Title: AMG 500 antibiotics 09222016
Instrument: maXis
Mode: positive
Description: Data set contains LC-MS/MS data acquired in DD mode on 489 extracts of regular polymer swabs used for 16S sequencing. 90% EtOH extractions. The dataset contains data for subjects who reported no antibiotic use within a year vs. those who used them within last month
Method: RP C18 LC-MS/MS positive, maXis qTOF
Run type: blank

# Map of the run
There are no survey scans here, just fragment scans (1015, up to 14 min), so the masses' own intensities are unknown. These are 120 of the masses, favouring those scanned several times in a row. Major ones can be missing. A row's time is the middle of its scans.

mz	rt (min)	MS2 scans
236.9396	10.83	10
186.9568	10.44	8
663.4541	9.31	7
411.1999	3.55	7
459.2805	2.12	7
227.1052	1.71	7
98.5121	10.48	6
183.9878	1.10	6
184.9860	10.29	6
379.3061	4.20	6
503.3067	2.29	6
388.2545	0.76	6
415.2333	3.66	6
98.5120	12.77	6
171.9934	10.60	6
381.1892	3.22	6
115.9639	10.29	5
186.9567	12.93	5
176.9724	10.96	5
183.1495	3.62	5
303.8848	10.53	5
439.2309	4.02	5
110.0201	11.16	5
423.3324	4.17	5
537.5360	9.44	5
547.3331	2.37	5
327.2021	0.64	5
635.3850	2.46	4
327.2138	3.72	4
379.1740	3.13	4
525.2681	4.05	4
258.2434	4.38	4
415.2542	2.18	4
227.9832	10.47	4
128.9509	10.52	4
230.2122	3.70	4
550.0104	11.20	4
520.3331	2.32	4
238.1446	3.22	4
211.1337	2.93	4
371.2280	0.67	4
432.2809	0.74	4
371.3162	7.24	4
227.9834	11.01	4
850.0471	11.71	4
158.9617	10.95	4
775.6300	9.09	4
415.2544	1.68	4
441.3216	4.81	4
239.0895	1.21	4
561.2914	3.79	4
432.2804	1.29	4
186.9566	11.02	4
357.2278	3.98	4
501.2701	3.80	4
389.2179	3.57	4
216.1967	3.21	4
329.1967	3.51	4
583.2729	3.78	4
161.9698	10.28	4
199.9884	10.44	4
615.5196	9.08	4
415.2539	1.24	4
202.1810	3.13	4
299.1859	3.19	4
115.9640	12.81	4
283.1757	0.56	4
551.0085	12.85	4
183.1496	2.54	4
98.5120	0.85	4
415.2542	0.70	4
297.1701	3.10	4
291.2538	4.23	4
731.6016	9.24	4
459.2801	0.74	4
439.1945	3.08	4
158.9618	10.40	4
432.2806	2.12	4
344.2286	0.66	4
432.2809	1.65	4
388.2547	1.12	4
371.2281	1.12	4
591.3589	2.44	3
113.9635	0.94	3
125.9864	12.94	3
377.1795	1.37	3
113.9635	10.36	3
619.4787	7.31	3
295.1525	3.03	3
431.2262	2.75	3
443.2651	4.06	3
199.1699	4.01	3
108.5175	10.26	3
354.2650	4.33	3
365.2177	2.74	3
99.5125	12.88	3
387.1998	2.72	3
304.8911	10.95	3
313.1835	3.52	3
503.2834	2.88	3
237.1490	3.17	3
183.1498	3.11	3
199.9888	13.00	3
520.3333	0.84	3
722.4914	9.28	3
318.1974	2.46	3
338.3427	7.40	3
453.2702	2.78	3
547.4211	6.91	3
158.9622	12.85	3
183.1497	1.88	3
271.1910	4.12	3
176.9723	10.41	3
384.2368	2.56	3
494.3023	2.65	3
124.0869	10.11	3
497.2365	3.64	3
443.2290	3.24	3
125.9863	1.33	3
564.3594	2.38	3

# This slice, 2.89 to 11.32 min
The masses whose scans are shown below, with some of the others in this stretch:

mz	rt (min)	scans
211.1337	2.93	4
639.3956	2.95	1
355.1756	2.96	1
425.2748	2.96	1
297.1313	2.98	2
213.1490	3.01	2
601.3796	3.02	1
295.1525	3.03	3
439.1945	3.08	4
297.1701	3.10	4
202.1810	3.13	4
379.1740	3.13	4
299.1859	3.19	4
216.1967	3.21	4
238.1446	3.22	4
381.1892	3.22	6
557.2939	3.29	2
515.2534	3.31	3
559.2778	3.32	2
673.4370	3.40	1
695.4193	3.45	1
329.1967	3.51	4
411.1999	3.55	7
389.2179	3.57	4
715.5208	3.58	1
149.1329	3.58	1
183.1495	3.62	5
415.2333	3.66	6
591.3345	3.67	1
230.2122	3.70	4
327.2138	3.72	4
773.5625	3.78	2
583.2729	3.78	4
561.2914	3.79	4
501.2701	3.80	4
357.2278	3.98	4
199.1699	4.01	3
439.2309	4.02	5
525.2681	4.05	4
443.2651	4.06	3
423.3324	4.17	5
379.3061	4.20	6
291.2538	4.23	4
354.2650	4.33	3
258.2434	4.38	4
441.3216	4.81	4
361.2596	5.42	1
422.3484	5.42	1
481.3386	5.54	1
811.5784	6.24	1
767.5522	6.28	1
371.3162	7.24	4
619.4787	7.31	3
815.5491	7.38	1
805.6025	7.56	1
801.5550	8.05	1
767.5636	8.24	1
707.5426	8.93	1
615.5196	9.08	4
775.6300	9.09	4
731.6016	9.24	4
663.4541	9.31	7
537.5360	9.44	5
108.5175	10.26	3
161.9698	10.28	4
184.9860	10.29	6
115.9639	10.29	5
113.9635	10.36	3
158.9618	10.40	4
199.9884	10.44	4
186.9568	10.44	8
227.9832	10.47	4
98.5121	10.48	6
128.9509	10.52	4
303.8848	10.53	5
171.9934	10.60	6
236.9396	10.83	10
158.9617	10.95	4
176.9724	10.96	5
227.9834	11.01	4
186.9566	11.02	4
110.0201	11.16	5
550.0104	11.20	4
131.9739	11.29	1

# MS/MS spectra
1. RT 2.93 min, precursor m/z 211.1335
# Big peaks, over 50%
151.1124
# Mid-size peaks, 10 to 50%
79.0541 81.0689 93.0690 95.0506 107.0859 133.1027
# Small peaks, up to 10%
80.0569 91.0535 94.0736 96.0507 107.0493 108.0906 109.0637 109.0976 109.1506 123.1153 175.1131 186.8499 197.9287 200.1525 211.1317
Ion formula C12H19O3+; adduct and structure open.
Assigned peaks: m/z 211.1317 precursor | m/z 151.1124 C10H15O+ loss of C2H4O2 | m/z 109.0637 C7H9O+ | m/z 107.0859 C8H11+ | m/z 93.0690 C7H9+ | m/z 91.0535 C7H7+ | m/z 81.0689 C6H9+ | m/z 79.0541 C6H7+

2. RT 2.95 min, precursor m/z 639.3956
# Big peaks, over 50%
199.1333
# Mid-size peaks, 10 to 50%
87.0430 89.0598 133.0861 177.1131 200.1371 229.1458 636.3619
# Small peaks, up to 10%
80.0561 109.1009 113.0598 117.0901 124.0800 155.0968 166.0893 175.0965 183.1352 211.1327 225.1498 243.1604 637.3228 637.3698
Fragments with one fitting formula: 109.1009 C8H13+, 89.0598 C4H9O2+, 87.0430 C4H7O2+. Formula: undetermined. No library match.

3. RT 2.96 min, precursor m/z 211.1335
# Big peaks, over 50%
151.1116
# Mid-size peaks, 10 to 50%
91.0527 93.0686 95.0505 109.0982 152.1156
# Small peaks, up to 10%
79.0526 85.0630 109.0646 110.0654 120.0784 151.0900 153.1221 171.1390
Ion formula C12H19O3+; adduct and structure open. This scan alone may not settle the call.
Chance of each structure for C12H18O3 [M+H]+: Jasmonic acid, CCC=CCC1C(=O)CCC1CC(=O)O, p=0.13 | Methyl jasmonate, CCC=CCC1C(=O)CCC1C(=O)OC, p=0.06 | COC(=O)C1C(C)=CC(=O)CC1C(C)C, p=0.06 | something else, p=0.75
Assigned peaks: m/z 151.1116 C10H15O+ loss of C2H4O2

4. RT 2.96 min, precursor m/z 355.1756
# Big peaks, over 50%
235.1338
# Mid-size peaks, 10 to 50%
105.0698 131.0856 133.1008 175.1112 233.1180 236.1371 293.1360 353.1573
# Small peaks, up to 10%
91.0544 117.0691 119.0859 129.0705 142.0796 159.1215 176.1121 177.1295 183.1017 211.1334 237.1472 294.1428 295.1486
Likely formula C18H26O7 ([M+H]+, ion C18H27O7+).
Chance of each structure for C18H26O7 [M+H]+: CC(=O)OCC(OC(C)=O)C(OC(C)=O)C1CC(C)=C(C)CC1C=O, p=0.19 | something else, p=0.81
Assigned peaks: m/z 237.1472 C14H21O3+ | m/z 235.1338 C14H19O3+ | m/z 233.1180 C14H17O3+ | m/z 183.1017 C10H15O3+ | m/z 175.1112 C12H15O+ | m/z 133.1008 C10H13+ | m/z 131.0856 C10H11+ | m/z 129.0705 C10H9+ | m/z 119.0859 C9H11+ | m/z 117.0691 C9H9+ | m/z 105.0698 C8H9+ | m/z 91.0544 C7H7+

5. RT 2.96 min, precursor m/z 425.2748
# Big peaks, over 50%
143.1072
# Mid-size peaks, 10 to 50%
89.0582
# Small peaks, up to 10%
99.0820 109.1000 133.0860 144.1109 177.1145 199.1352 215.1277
Ion formula probably C20H41O9+. This scan alone may not settle the call.
Assigned peaks: m/z 143.1072 C8H15O2+ | m/z 133.0860 C6H13O3+

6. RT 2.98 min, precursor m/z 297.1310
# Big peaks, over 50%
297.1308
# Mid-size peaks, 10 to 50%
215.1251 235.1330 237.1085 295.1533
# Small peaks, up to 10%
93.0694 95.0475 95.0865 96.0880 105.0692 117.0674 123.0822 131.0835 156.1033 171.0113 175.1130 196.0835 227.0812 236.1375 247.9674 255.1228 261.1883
Ion formula probably C13H22NaO6+.

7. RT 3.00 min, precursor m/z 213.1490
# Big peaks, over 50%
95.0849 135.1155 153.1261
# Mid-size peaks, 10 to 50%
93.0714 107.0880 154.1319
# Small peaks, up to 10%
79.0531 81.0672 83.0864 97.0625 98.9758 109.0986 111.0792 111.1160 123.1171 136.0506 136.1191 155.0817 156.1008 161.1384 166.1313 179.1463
Ion formula C12H21O3+; adduct and structure open. This scan alone may not settle the call.

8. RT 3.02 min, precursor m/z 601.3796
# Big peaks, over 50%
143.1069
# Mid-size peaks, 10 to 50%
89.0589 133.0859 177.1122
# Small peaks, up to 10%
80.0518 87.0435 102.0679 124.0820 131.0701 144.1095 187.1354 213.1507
Ion formula probably C28H57O13+.
Chance of each structure for C28H56O13 [M+H]+: CCCCCC(=O)OCCOCCOCCOCCOCCOCCOCCOCCOCCOCCOCCO, p=0.48 | something else, p=0.52
Assigned peaks: m/z 177.1122 C8H17O4+ | m/z 143.1069 C8H15O2+ | m/z 133.0859 C6H13O3+ | m/z 89.0589 C4H9O2+ | m/z 87.0435 C4H7O2+

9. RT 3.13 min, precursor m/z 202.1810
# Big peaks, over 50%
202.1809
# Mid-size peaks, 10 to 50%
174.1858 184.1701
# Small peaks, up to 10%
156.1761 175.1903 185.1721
Likely formula C11H23NO2 ([M+H]+, ion C11H24NO2+).
Chance of each structure for C11H23NO2 [M+H]+: CCCCCCCCN(C=O)CCO (in silico), p=0.18 | something else, p=0.82
Assigned peaks: m/z 202.1809 precursor | m/z 184.1701 C11H22NO+ loss of H2O | m/z 174.1858 C10H24NO+ loss of CO

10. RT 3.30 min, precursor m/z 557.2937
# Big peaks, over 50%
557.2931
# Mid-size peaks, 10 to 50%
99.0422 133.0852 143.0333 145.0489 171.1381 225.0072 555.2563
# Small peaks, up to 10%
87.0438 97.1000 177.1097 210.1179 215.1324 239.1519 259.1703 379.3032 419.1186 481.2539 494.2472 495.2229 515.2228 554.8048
Fragments with one fitting formula: 87.0438 C4H7O2+. Formula: undetermined. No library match.

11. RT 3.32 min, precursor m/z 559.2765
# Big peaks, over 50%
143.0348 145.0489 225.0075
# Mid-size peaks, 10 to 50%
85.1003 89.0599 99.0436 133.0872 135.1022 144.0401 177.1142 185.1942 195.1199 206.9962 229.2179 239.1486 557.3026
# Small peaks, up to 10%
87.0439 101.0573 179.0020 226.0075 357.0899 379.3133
Fragments with one fitting formula: 135.1022 C6H15O3+, 89.0599 C4H9O2+, 87.0439 C4H7O2+, 85.1003 C6H13+. Formula: undetermined. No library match.

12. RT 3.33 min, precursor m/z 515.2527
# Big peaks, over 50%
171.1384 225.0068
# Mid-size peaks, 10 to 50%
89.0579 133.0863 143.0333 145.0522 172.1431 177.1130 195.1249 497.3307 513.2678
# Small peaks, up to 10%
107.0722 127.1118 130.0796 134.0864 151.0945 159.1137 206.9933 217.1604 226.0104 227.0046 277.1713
Likely formula C22H42O11S ([M+H]+, ion C22H43O11S+). This scan alone may not settle the call.
Chance of each structure for C22H42O11S [M+H]+: CCCCCCCCCCOCCOCCOCCOCCOC(=O)CC(C(=O)O)S(=O)(=O)O (in silico), p=0.09 | CCCCCCCCCCOCCOCCOCCOCCOC(=O)C(CC(=O)O)S(=O)(=O)O (in silico), p=0.04 | something else, p=0.87
Assigned peaks: m/z 225.0068 C6H9O7S+ | m/z 177.1130 C8H17O4+ | m/z 171.1384 C10H19O2+ | m/z 143.0333 C6H7O4+ | m/z 133.0863 C6H13O3+ | m/z 127.1118 C8H15O+

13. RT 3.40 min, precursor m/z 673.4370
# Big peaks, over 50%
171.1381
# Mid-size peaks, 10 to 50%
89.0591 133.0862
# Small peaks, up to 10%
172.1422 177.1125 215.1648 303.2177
Tentatively CCCCCCCC(=O)OCCOCCOCCOCCOCCOCCOCCOCCOCCOCCOCCOCCO (C32H64O14, [M+H]+).
Chance of each structure for C32H64O14 [M+H]+: CCCCCCCC(=O)OCCOCCOCCOCCOCCOCCOCCOCCOCCOCCOCCOCCO, p=0.69 | CCCCC(CC)C(=O)OCCOCCOCCOCCOCCOCCOCCOCCOCCOCCOCCOCCO, p=0.08 | something else, p=0.23
Assigned peaks: m/z 177.1125 C8H17O4+ | m/z 171.1381 C10H19O2+ | m/z 133.0862 C6H13O3+ | m/z 89.0591 C4H9O2+

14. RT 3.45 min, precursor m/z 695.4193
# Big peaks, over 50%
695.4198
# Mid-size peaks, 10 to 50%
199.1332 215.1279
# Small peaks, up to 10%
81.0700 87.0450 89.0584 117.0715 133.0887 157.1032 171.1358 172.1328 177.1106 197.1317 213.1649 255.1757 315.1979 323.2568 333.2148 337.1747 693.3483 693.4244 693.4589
Appears at about the same time as scan 13, and together they fit one molecule, C32H64O14, as [M+H]+ there and [M+Na]+ here. The ion is then C32H64NaO14+.

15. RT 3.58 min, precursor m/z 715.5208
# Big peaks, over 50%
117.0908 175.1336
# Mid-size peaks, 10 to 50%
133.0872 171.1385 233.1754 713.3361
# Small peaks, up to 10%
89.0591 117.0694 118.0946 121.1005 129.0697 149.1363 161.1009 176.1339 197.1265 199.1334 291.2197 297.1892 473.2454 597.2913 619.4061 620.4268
Tentatively PPG (12), CC(O)COC(C)COC(C)COC(C)COC(C)COC(C)COC(C)COC(C)COC(C)COC(C)COC(C)COC(C)CO (C36H74O13, [M+H]+). Likely class: Organooxygen compounds.
Chance of each structure for C36H74O13 [M+H]+: PPG (12), CC(O)COC(C)COC(C)COC(C)COC(C)COC(C)COC(C)COC(C)COC(C)COC(C)COC(C)COC(C)CO, p=0.52 | something else, p=0.48
Assigned peaks: m/z 297.1892 C13H29O7+ | m/z 233.1754 C12H25O4+ | m/z 199.1334 C11H19O3+ | m/z 175.1336 C9H19O3+ | m/z 171.1385 C10H19O2+ | m/z 129.0697 C10H9+ | m/z 121.1005 C9H13+ | m/z 117.0908 C6H13O2+ | m/z 117.0694 C9H9+ | m/z 89.0591 C4H9O2+

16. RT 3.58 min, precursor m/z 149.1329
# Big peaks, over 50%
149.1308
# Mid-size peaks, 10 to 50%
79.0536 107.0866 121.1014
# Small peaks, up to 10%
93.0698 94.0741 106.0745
Precursor loses C2H4 to 121.1014, C3H6 to 107.0866, C4H8 to 93.0698. Fragments with one fitting formula: 121.1014 C9H13+, 93.0698 C7H9+, 79.0536 C6H7+. Formula: undetermined. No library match.

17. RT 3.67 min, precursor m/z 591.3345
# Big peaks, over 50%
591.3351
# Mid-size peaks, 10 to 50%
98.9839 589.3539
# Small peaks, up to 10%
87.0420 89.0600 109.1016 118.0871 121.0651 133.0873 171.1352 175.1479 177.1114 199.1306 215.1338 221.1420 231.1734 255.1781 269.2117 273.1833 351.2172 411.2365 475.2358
Fragments with one fitting formula: 121.0651 C8H9O+, 118.0871 C5H12NO2+, 109.1016 C8H13+, 89.0600 C4H9O2+. Formula: undetermined. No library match.

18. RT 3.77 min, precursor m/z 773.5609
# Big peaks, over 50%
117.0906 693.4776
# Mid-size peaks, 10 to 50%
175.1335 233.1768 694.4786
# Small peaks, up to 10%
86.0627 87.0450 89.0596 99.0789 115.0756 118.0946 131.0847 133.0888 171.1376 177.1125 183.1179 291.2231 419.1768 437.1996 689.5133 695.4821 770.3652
Ion formula probably C39H81O14+.
Chance of each structure for C39H80O14 [M+H]+: CC(O)COC(C)COC(C)COC(C)COC(C)COC(C)COC(C)COC(C)COC(C)COC(C)COC(C)COC(C)COC(C)CO, p=0.23 | something else, p=0.77
Assigned peaks: m/z 693.4776 C36H69O12+ | m/z 183.1179 C14H15+ | m/z 177.1125 C8H17O4+ | m/z 175.1335 C9H19O3+ | m/z 171.1376 C10H19O2+ | m/z 131.0847 C10H11+ | m/z 117.0906 C6H13O2+ | m/z 115.0756 C6H11O2+ | m/z 89.0596 C4H9O2+ | m/z 87.0450 C4H7O2+

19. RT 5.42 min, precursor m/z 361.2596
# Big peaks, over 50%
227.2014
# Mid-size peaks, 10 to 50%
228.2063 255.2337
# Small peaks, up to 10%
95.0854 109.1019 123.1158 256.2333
Fragments with one fitting formula: 95.0854 C7H11+. Tentative formulas, best first: C19H37O6+ 0.38. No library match.

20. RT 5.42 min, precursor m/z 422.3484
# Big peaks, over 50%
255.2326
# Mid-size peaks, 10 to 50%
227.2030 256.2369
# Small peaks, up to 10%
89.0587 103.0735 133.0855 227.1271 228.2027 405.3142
Ion formula C22H48NO6+; adduct and structure open. Some main peaks are unassigned, so the spectrum may be mixed.

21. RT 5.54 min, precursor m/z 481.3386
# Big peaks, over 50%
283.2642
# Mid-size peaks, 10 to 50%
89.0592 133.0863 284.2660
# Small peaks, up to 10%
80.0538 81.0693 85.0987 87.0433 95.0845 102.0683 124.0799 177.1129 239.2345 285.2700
Fragments with one fitting formula: 133.0863 C6H13O3+, 89.0592 C4H9O2+. Tentative formulas, best first: C24H49O9+ 0.40. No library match.

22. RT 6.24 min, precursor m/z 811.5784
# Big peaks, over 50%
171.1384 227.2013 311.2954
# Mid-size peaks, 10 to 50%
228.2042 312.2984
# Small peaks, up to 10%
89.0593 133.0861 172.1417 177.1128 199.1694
Likely CCCCCCCCCCCC(=O)OCCOCCOCCOCCOCCOCCOCCOCCOCCOCCOCCOC(=O)CCCCCCC or a close isomer (C42H82O14, [M+H]+).
Assigned peaks: m/z 311.2954 C20H39O2+ | m/z 227.2013 C14H27O2+ | m/z 171.1384 C10H19O2+ | m/z 133.0861 C6H13O3+ | m/z 89.0593 C4H9O2+

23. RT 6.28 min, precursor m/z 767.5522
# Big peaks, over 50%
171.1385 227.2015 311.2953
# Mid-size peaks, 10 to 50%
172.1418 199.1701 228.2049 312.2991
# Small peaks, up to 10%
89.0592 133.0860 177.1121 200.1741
[M+H]+ of C40H78O13; a weak lead is CCCCCCCCCCCC(=O)OCCOCCOCCOCCOCCOCCOCCOCCOCCOCCOC(=O)CCCCCCC or something close to it.
Chance of each structure for C40H78O13 [M+H]+: CCCCCCCCCCCC(=O)OCCOCCOCCOCCOCCOCCOCCOCCOCCOCCOC(=O)CCCCCCC, p=0.27 | CCCCCCCCCCCCCCCCCC(=O)OCCOCCOCCOCCOCCOCCOCCOCCOCCOCCOC(C)=O, p=0.13 | CCCCCCCCCCCC(=O)OCCOCCOCCOCCOCCOCCOCCOCCOCCOCCOC(=O)C(CC)CCCC, p=0.04 | something else, p=0.56
Assigned peaks: m/z 311.2953 C20H39O2+ | m/z 227.2015 C14H27O2+ | m/z 199.1701 C12H23O2+ | m/z 171.1385 C10H19O2+ | m/z 133.0860 C6H13O3+ | m/z 89.0592 C4H9O2+

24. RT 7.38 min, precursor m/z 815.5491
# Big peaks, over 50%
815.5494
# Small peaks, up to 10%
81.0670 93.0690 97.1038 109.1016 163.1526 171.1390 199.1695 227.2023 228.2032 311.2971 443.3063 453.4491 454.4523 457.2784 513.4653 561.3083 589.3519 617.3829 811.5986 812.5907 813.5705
Fragments with one fitting formula: 171.1390 C10H19O2+, 109.1016 C8H13+. Formula: undetermined. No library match.

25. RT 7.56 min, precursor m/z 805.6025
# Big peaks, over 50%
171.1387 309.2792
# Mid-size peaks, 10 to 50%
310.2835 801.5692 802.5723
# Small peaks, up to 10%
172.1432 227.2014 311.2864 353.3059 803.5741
Ion formula probably C44H85O12+.
Assigned peaks: m/z 309.2792 C20H37O2+ | m/z 227.2014 C14H27O2+ | m/z 171.1387 C10H19O2+

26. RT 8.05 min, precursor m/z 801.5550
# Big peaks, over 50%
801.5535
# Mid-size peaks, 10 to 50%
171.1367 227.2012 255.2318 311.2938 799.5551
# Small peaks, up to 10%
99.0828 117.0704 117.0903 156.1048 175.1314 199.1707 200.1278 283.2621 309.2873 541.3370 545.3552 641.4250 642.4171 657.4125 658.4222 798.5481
Fragments with one fitting formula: 117.0704 C9H9+. Formula: undetermined. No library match.

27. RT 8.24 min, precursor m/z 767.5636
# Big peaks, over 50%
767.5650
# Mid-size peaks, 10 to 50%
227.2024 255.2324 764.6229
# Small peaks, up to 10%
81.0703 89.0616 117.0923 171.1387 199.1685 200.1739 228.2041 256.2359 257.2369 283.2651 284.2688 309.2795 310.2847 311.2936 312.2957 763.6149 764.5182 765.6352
Fragments with one fitting formula: 171.1387 C10H19O2+, 81.0703 C6H9+. Formula: undetermined. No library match.

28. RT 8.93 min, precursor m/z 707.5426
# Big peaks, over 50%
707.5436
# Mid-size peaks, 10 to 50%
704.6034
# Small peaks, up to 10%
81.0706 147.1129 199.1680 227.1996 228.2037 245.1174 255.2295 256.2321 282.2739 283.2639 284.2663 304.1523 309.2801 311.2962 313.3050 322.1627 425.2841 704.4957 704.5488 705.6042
Fragments with one fitting formula: 81.0706 C6H9+. Formula: undetermined. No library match.

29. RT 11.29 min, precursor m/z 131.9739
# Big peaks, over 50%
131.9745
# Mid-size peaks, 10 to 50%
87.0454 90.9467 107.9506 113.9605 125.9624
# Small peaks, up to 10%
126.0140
Likely inorganic or metal-containing ion.

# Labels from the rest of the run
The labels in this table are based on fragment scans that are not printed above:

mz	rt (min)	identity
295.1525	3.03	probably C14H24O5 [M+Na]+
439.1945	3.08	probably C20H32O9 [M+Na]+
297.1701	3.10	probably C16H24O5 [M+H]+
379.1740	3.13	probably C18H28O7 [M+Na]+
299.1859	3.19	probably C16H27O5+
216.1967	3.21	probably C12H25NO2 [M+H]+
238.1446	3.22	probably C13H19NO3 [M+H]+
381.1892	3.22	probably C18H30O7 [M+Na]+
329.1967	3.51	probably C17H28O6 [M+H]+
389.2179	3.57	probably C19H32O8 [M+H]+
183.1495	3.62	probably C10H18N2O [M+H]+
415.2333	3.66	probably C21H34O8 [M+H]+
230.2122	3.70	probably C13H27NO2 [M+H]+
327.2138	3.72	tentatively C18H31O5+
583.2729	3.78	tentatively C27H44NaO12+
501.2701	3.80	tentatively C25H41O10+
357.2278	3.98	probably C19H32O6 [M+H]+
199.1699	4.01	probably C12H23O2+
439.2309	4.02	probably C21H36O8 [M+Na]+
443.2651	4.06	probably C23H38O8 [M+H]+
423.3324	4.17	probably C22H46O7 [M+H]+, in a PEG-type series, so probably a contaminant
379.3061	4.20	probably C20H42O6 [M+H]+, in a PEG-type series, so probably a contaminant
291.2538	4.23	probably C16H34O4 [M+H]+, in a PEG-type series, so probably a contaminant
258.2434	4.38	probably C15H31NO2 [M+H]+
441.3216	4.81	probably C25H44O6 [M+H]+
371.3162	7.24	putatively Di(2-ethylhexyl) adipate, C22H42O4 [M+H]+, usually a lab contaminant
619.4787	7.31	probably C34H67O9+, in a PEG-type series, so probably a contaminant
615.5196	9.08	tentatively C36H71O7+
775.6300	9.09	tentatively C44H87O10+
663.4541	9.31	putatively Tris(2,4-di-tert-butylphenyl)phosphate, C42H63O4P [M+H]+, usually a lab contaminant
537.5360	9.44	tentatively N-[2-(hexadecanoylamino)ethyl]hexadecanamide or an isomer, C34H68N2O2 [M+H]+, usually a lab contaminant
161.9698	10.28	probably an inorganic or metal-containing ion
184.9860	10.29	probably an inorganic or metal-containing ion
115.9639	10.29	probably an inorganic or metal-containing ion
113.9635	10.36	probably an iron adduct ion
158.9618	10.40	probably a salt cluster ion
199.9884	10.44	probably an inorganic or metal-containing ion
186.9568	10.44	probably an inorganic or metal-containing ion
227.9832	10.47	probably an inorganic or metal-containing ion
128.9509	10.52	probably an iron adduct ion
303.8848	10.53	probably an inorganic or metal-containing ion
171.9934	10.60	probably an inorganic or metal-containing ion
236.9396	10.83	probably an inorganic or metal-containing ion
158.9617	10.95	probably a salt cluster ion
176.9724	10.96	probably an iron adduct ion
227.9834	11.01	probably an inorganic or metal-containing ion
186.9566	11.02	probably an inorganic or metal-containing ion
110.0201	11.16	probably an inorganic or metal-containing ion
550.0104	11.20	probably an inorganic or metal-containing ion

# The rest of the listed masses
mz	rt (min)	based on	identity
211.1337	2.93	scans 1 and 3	C12H19O3+
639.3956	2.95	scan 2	unassigned
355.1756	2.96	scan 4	probably C18H26O7 [M+H]+
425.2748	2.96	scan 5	tentatively C20H41O9+
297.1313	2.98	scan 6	tentatively C13H22NaO6+
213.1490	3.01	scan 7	probably C12H21O3+
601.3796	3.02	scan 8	tentatively C28H57O13+
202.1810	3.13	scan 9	probably C11H23NO2 [M+H]+
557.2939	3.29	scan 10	unassigned
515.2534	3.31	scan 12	probably C22H42O11S [M+H]+
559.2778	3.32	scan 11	unassigned
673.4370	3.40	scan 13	tentatively CCCCCCCC(=O)OCCOCCOCCOCCOCCOCCOCCOCCOCCOCCOCCOCCO, C32H64O14 [M+H]+, usually a lab contaminant
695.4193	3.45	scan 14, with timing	probably [M+Na]+ of the molecule that gives 673.4370 (C32H64O14), usually a lab contaminant
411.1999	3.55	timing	probably [M+Na]+ of the molecule that gives 389.2179 (C19H32O8)
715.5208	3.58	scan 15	tentatively PPG (12), C36H74O13 [M+H]+, usually a lab contaminant
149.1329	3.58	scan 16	unassigned
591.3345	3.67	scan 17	unassigned
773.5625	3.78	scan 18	tentatively C39H81O14+
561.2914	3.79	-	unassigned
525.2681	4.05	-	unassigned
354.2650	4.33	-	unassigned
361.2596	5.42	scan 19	unassigned
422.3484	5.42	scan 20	probably C22H48NO6+ (the spectrum may be mixed)
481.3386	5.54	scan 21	unassigned
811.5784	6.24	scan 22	likely CCCCCCCCCCCC(=O)OCCOCCOCCOCCOCCOCCOCCOCCOCCOCCOCCOC(=O)CCCCCCC or an isomer, C42H82O14 [M+H]+, usually a lab contaminant
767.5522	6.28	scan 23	tentatively CCCCCCCCCCCC(=O)OCCOCCOCCOCCOCCOCCOCCOCCOCCOCCOC(=O)CCCCCCC or an isomer, C40H78O13 [M+H]+, usually a lab contaminant
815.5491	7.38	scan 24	unassigned
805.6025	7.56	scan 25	tentatively C44H85O12+
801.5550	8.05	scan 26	unassigned
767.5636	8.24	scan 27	unassigned
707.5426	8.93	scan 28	unassigned
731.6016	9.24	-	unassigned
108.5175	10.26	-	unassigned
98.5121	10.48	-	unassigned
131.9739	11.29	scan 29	probably an inorganic or metal-containing ion

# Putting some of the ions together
- At 3.40 min, 2 masses probably come from one molecule, tentatively CCCCCCCC(=O)OCCOCCOCCOCCOCCOCCOCCOCCOCCOCCOCCOCCO (C32H64O14), usually a lab contaminant: 673.4370 [M+H]+ and 695.4193 [M+Na]+.
- At 3.57 min, 2 masses probably come from one molecule, C19H32O8: 389.2179 [M+H]+ and 411.1999 [M+Na]+.